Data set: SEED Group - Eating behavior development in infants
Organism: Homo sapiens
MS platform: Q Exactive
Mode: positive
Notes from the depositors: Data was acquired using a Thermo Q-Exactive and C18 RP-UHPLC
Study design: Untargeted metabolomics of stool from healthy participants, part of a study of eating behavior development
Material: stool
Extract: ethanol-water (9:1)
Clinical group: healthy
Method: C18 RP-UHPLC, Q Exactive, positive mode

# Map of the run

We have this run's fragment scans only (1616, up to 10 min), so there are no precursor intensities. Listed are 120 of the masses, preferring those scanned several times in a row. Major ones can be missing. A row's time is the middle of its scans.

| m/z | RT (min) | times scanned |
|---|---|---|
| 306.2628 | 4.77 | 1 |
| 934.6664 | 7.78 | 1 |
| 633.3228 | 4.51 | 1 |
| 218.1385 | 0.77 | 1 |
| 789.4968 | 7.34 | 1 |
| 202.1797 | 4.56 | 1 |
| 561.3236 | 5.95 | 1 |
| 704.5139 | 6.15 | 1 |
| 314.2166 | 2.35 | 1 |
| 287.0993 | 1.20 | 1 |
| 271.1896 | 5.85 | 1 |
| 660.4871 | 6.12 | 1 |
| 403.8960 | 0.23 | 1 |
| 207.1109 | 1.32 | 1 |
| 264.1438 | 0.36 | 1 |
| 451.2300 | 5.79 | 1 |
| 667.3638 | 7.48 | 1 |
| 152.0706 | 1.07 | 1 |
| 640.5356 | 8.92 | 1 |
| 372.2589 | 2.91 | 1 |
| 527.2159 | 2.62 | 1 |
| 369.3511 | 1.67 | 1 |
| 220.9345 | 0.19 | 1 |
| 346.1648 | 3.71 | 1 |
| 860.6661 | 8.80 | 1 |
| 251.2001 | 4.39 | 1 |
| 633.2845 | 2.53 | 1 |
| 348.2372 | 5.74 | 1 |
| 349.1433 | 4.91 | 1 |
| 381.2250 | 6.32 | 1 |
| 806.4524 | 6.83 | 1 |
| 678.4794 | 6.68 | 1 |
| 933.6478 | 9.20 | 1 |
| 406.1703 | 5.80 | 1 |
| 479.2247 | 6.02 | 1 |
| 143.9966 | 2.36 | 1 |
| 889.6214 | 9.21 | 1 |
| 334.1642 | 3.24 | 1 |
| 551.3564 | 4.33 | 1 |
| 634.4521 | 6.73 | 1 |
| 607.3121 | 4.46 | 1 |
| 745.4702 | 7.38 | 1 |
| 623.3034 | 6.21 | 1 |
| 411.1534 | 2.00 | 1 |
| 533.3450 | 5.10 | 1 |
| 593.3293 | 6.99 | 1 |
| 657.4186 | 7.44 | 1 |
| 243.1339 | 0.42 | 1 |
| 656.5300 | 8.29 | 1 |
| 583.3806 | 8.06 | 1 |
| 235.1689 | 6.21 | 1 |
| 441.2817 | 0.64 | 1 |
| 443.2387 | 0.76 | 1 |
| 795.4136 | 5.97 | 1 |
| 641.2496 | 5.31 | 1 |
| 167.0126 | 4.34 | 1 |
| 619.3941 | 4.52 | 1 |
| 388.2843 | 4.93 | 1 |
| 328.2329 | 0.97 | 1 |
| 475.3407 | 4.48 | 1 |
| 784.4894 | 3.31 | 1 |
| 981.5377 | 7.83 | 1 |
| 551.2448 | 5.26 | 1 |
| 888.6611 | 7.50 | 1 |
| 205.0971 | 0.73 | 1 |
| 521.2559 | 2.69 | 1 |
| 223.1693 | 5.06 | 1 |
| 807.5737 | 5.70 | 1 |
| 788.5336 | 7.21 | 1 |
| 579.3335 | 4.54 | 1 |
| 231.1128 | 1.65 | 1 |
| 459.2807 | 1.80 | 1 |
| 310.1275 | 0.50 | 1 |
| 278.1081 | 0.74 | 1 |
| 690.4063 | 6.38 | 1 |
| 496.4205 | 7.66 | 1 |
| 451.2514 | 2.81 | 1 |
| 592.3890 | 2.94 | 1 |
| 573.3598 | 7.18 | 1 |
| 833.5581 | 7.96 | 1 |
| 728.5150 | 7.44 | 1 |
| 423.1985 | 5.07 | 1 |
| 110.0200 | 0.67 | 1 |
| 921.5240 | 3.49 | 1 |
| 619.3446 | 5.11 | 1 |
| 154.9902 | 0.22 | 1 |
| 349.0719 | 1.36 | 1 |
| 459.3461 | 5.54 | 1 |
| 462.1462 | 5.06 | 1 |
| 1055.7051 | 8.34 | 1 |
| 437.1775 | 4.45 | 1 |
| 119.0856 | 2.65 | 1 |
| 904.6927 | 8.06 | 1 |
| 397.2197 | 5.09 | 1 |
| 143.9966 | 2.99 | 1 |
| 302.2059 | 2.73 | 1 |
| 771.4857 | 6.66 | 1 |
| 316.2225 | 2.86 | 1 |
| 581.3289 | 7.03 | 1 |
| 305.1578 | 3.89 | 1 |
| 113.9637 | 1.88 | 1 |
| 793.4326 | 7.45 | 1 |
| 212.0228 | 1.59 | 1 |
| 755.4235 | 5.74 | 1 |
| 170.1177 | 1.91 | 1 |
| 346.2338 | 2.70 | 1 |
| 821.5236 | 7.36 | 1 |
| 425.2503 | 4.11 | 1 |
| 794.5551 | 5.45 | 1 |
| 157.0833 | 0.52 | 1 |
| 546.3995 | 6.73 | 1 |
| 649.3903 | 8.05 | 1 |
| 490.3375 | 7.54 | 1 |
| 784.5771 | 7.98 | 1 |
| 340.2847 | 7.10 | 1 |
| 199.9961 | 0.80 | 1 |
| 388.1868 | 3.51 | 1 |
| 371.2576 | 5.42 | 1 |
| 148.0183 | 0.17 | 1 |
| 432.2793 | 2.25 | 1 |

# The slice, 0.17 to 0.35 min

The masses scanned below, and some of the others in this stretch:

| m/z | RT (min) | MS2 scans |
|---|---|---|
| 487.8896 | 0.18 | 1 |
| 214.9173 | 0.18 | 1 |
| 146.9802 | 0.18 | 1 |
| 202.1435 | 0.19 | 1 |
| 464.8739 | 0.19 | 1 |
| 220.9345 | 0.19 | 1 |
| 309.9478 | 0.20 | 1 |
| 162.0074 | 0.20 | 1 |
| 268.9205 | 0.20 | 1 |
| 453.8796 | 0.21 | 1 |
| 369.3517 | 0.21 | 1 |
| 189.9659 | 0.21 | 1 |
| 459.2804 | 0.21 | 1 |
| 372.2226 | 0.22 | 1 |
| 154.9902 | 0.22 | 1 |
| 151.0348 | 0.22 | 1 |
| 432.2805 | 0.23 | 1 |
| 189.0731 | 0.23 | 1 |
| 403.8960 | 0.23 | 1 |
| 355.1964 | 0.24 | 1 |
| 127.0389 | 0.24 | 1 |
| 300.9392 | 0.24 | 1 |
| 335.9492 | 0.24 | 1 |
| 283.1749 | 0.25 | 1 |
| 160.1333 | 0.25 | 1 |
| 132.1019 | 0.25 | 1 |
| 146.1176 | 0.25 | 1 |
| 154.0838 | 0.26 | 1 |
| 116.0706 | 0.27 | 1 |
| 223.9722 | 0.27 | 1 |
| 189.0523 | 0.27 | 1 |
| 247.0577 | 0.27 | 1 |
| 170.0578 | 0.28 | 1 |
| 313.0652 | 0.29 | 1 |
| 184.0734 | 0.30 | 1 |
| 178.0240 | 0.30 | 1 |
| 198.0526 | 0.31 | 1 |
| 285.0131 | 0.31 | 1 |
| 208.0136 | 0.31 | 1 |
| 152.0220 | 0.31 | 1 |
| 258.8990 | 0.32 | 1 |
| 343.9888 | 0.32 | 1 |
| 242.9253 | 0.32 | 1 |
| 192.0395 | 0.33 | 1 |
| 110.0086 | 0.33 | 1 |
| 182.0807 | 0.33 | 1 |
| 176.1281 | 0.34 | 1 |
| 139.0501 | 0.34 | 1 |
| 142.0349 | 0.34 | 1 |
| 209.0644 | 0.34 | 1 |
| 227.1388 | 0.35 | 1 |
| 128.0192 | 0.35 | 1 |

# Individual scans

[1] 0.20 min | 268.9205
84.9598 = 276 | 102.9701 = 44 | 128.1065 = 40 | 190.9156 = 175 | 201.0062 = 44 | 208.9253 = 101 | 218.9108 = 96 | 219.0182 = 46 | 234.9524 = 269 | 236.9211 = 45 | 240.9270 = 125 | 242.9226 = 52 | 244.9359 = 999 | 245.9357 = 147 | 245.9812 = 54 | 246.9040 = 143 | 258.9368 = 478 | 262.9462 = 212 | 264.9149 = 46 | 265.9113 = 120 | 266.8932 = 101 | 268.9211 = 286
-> Likely inorganic or metal-containing ion.

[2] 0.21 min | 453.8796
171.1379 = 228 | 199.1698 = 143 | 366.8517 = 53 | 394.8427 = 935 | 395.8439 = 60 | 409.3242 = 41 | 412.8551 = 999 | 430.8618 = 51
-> Likely inorganic or metal-containing ion.

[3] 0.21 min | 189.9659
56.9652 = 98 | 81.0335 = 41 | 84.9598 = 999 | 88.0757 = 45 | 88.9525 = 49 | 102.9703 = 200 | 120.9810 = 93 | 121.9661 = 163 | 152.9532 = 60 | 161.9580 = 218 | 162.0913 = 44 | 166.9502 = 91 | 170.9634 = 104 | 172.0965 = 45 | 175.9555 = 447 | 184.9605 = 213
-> Likely inorganic or metal-containing ion.

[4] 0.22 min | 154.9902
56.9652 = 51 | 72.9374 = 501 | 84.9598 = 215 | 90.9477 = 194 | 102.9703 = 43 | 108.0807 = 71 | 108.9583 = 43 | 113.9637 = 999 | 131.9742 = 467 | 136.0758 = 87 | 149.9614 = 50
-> Likely inorganic or metal-containing ion.

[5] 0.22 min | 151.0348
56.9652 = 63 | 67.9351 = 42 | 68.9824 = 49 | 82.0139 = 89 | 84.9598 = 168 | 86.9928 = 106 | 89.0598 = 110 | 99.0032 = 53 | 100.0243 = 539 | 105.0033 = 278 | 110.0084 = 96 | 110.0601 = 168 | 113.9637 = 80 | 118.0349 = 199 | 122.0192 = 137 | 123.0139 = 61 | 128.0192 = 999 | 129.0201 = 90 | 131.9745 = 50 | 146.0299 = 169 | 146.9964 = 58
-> Probably not a sample metabolite as such: magnesium adduct ion, MgC5H7N2O2+. This scan alone may not settle the call.

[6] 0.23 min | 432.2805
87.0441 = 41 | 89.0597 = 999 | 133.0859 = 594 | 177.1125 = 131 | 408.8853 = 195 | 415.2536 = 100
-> [M+NH4]+ of C18H38O10, probably Nonaethylene glycol, OCCOCCOCCOCCOCCOCCOCCOCCOCCO.
Peak formulas, by exact mass:
  415.2536: C18H39O10+ loss of NH3
  177.1125: C8H17O4+ from *CCOCCOCCOCCO
  89.0597: C4H9O2+ from *CCOCCO
  87.0441: C4H7O2+
Ranked candidates for C18H38O10 [M+NH4]+:
  0.86 Nonaethylene glycol, OCCOCCOCCOCCOCCOCCOCCOCCOCCO
  0.14 not listed

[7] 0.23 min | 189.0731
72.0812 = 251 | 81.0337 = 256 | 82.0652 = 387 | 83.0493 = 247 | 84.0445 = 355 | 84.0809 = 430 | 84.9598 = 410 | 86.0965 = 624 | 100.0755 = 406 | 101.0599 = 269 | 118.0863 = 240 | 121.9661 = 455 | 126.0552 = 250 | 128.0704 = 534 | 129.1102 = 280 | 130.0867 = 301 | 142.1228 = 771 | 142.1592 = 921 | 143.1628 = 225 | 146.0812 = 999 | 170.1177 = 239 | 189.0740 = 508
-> By mass alone: 84.0809 C5H10N+, 84.0445 C4H6NO+, 82.0652 C5H8N+. Possible markers: 84.0809 (lysine or pipecolate immonium), 84.0445 (glutamate or glutamine fragment). Formula: undetermined. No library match.

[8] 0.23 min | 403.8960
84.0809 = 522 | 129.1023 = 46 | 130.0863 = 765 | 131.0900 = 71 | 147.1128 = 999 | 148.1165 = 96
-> Likely inorganic or metal-containing ion. This scan alone may not settle the call.

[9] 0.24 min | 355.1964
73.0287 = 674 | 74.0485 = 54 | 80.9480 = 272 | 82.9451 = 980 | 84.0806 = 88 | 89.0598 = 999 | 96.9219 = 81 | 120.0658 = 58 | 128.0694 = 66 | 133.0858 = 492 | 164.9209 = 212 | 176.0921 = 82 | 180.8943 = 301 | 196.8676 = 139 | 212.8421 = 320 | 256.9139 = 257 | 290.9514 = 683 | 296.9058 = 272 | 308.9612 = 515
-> [M+H]+ of C15H30O9; best candidate, uncertain: O=C(O)CCOCCOCCOCCOCCOCCOCCO. Much of the strong signal is not assigned to this ion.

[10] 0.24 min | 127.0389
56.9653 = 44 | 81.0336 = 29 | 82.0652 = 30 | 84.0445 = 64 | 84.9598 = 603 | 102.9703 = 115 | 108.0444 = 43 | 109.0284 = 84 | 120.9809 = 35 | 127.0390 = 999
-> Tentative composition C6H7O3+.

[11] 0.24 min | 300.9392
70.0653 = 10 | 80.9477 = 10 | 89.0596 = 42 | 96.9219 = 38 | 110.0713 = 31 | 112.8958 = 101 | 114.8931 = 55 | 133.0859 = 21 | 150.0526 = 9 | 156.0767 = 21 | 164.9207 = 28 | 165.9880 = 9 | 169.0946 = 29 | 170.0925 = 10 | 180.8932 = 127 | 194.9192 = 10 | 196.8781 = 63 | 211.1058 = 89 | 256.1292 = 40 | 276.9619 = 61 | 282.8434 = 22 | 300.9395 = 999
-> Likely inorganic or metal-containing ion. This scan alone may not settle the call.

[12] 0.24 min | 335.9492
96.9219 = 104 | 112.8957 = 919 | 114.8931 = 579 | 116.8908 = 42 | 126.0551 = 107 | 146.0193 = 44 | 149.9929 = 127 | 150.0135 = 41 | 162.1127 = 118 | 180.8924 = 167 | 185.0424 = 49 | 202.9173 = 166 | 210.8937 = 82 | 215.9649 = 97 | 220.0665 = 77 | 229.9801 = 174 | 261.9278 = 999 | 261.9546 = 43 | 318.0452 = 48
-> Likely inorganic or metal-containing ion.

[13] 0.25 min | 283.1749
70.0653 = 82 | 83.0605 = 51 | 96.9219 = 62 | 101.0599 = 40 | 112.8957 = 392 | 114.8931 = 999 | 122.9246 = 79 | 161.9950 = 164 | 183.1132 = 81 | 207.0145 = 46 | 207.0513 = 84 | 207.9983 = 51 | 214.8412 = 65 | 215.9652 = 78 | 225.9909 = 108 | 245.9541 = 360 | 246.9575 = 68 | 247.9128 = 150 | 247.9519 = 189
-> Composition C12H27O7+; not identified further. This scan alone may not settle the call. Much of the strong signal is not assigned to this ion.

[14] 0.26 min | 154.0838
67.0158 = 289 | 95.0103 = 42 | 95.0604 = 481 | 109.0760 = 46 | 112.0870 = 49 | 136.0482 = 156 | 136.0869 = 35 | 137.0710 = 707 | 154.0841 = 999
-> Tentative composition C6H13NNaO2+. This scan alone may not settle the call.

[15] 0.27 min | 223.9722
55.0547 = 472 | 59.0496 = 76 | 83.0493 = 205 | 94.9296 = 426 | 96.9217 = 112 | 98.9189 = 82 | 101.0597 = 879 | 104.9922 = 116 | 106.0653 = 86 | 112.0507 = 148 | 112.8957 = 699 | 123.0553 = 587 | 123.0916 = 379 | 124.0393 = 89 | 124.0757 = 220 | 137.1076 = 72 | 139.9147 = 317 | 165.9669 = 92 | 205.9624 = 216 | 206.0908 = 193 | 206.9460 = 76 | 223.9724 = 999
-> Losses from the precursor: H2O to 205.9624, C5H7NO3 to 94.9296. Formula: undetermined. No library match.

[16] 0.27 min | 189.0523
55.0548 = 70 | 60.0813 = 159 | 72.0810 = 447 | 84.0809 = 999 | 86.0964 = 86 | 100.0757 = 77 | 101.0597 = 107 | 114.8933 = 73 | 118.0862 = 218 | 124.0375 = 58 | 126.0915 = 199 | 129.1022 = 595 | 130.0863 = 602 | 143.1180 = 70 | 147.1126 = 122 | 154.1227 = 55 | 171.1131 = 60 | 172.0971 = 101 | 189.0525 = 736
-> By mass alone: 101.0597 C5H9O2+, 100.0757 C5H10NO+, 84.0809 C5H10N+, 72.0810 C4H10N+, 60.0813 C3H10N+, 55.0548 C4H7+. Possible markers: 84.0809 (lysine or pipecolate immonium). Formula: undetermined. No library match.

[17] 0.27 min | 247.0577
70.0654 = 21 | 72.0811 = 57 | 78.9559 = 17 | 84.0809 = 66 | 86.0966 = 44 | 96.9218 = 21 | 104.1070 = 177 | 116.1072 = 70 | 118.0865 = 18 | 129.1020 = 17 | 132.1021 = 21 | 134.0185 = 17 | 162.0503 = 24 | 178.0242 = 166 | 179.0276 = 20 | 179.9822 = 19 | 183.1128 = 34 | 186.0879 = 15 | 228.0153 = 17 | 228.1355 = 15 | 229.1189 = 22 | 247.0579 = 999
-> By mass alone: 118.0865 C5H12NO2+, 86.0966 C5H12N+, 84.0809 C5H10N+, 72.0811 C4H10N+, 70.0654 C4H8N+. Possible markers: 86.0966 (leucine or isoleucine immonium), 84.0809 (lysine or pipecolate immonium). Formula: undetermined. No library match.

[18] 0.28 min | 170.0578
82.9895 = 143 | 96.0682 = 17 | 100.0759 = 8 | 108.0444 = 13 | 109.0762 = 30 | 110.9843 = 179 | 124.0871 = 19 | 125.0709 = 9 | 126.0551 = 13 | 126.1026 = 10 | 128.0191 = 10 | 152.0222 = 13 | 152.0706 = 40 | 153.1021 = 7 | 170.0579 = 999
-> Ion C6H13KNO2+, likely [M+K]+ of C6H13NO2; structure open. This ion alone may not settle the call.
Peak formulas, by exact mass:
  170.0579: C6H13KNO2+ (precursor)
  110.9843: C3H4KO2+ loss of C3H9N
  100.0759: C5H10NO+ loss of CH3KO
  82.9895: C2H4KO+ loss of C4H9NO

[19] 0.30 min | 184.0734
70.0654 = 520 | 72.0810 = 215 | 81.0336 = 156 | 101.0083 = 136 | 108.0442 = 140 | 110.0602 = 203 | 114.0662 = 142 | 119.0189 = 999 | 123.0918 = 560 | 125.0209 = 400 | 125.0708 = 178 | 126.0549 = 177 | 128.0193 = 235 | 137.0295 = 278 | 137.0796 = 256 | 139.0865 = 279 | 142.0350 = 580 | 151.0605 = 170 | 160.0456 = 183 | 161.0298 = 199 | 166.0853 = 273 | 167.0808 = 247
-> By mass alone: 110.0602 C6H8NO+, 81.0336 C5H5O+, 72.0810 C4H10N+, 70.0654 C4H8N+. Possible markers: 70.0654 (proline immonium). Formula: undetermined. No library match.

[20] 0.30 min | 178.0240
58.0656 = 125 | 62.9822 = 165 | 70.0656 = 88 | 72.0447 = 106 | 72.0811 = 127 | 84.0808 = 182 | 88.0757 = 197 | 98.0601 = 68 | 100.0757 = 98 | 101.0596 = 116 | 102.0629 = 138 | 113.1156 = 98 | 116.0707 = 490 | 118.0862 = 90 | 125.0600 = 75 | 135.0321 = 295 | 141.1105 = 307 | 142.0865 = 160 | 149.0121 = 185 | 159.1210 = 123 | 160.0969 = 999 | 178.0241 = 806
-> Formula: undetermined. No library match.

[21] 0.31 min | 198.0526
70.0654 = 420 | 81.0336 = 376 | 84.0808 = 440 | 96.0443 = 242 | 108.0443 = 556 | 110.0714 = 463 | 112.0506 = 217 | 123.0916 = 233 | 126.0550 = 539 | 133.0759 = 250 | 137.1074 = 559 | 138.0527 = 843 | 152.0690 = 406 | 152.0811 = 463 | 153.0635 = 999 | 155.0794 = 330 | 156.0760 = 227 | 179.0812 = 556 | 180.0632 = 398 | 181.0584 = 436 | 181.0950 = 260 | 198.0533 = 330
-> Tentative composition C10H9NNaO2+. This ion alone may not settle the call.

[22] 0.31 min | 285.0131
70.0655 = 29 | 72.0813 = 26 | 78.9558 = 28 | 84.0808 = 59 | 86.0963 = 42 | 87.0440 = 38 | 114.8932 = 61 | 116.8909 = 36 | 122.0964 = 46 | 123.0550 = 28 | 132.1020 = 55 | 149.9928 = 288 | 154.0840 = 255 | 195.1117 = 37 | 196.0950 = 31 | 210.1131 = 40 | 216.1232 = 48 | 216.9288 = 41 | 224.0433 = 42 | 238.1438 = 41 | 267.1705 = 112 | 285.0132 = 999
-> By mass alone: 84.0808 C5H10N+, 72.0813 C4H10N+, 70.0655 C4H8N+. Possible markers: 84.0808 (lysine or pipecolate immonium). Formula: undetermined. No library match.

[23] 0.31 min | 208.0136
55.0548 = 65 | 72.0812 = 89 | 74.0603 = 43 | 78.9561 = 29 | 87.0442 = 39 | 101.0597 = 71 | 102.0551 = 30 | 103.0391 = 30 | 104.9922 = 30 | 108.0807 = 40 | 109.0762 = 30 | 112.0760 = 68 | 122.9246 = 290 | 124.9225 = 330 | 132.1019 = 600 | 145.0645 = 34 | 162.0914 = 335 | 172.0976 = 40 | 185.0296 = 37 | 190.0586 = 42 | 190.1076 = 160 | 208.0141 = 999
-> Likely inorganic or metal-containing ion. This scan alone may not settle the call.

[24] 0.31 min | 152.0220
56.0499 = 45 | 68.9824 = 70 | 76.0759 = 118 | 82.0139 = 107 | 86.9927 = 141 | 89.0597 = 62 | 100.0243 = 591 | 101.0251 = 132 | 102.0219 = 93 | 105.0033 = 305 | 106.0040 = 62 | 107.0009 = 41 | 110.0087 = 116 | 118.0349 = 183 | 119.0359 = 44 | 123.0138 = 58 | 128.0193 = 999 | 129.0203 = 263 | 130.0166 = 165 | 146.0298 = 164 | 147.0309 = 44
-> Losses from the precursor: H2S to 118.0349. By mass alone: 89.0597 C4H9O2+. Formula: undetermined. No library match.

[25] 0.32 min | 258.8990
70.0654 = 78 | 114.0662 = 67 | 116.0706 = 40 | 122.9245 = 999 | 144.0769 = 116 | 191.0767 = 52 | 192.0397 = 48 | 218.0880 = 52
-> Likely inorganic or metal-containing ion. This scan alone may not settle the call.

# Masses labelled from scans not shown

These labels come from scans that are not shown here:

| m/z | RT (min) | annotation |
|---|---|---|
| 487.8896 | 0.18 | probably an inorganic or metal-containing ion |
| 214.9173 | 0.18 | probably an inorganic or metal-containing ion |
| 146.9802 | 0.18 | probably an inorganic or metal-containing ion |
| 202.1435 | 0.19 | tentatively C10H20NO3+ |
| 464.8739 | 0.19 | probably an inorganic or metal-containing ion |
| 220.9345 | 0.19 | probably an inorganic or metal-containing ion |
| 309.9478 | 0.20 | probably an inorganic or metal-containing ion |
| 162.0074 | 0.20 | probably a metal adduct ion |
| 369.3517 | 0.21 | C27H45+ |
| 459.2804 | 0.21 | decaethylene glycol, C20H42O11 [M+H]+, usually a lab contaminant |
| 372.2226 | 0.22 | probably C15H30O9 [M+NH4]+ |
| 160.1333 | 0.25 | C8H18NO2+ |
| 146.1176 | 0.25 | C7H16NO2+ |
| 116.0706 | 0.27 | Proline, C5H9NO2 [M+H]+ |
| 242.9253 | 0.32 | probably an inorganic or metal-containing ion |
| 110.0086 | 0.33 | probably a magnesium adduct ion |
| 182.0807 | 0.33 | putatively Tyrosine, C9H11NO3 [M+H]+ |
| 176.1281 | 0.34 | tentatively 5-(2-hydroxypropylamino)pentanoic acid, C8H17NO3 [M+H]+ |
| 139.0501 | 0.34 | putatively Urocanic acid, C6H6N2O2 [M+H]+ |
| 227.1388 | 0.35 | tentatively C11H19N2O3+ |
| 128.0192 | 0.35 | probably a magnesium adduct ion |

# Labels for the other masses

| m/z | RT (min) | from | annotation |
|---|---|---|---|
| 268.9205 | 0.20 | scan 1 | probably an inorganic or metal-containing ion |
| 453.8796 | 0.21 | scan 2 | probably an inorganic or metal-containing ion |
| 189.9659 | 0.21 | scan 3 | probably an inorganic or metal-containing ion |
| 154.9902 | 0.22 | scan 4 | probably an inorganic or metal-containing ion |
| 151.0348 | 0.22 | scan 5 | probably a magnesium adduct ion |
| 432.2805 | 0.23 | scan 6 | likely Nonaethylene glycol, C18H38O10 [M+NH4]+, usually a lab contaminant |
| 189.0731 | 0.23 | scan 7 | unknown |
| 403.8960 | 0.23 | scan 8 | probably an inorganic or metal-containing ion |
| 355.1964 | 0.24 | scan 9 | tentatively O=C(O)CCOCCOCCOCCOCCOCCOCCO, C15H30O9 [M+H]+ (the spectrum may be mixed), usually a lab contaminant |
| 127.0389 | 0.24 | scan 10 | tentatively C6H7O3+ |
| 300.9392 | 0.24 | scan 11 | probably an inorganic or metal-containing ion |
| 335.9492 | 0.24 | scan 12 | probably an inorganic or metal-containing ion |
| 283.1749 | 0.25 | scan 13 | probably C12H27O7+ (the spectrum may be mixed) |
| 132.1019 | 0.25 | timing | probably [M+H]+ of the molecule that gives 170.0578 (C6H13NO2) |
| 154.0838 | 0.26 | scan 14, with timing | probably [M+Na]+ of the molecule that gives 170.0578 (C6H13NO2) |
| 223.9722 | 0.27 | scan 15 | unknown |
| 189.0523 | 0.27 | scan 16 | unknown |
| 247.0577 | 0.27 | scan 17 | unknown |
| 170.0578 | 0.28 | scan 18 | probably C6H13NO2 [M+K]+ |
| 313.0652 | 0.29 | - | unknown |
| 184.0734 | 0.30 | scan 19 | unknown |
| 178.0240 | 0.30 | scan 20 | unknown |
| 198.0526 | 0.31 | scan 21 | tentatively C10H9NNaO2+ |
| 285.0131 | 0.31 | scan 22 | unknown |
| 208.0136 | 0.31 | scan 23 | probably an inorganic or metal-containing ion |
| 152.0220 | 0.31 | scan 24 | unknown |
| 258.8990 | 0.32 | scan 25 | probably an inorganic or metal-containing ion |
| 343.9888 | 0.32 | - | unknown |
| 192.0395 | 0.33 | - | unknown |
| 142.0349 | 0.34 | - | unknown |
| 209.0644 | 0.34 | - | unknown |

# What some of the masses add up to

- At 0.28 min, 3 masses probably come from one molecule, C6H13NO2: 170.0578 [M+K]+, 132.1019 [M+H]+ and 154.0838 [M+Na]+.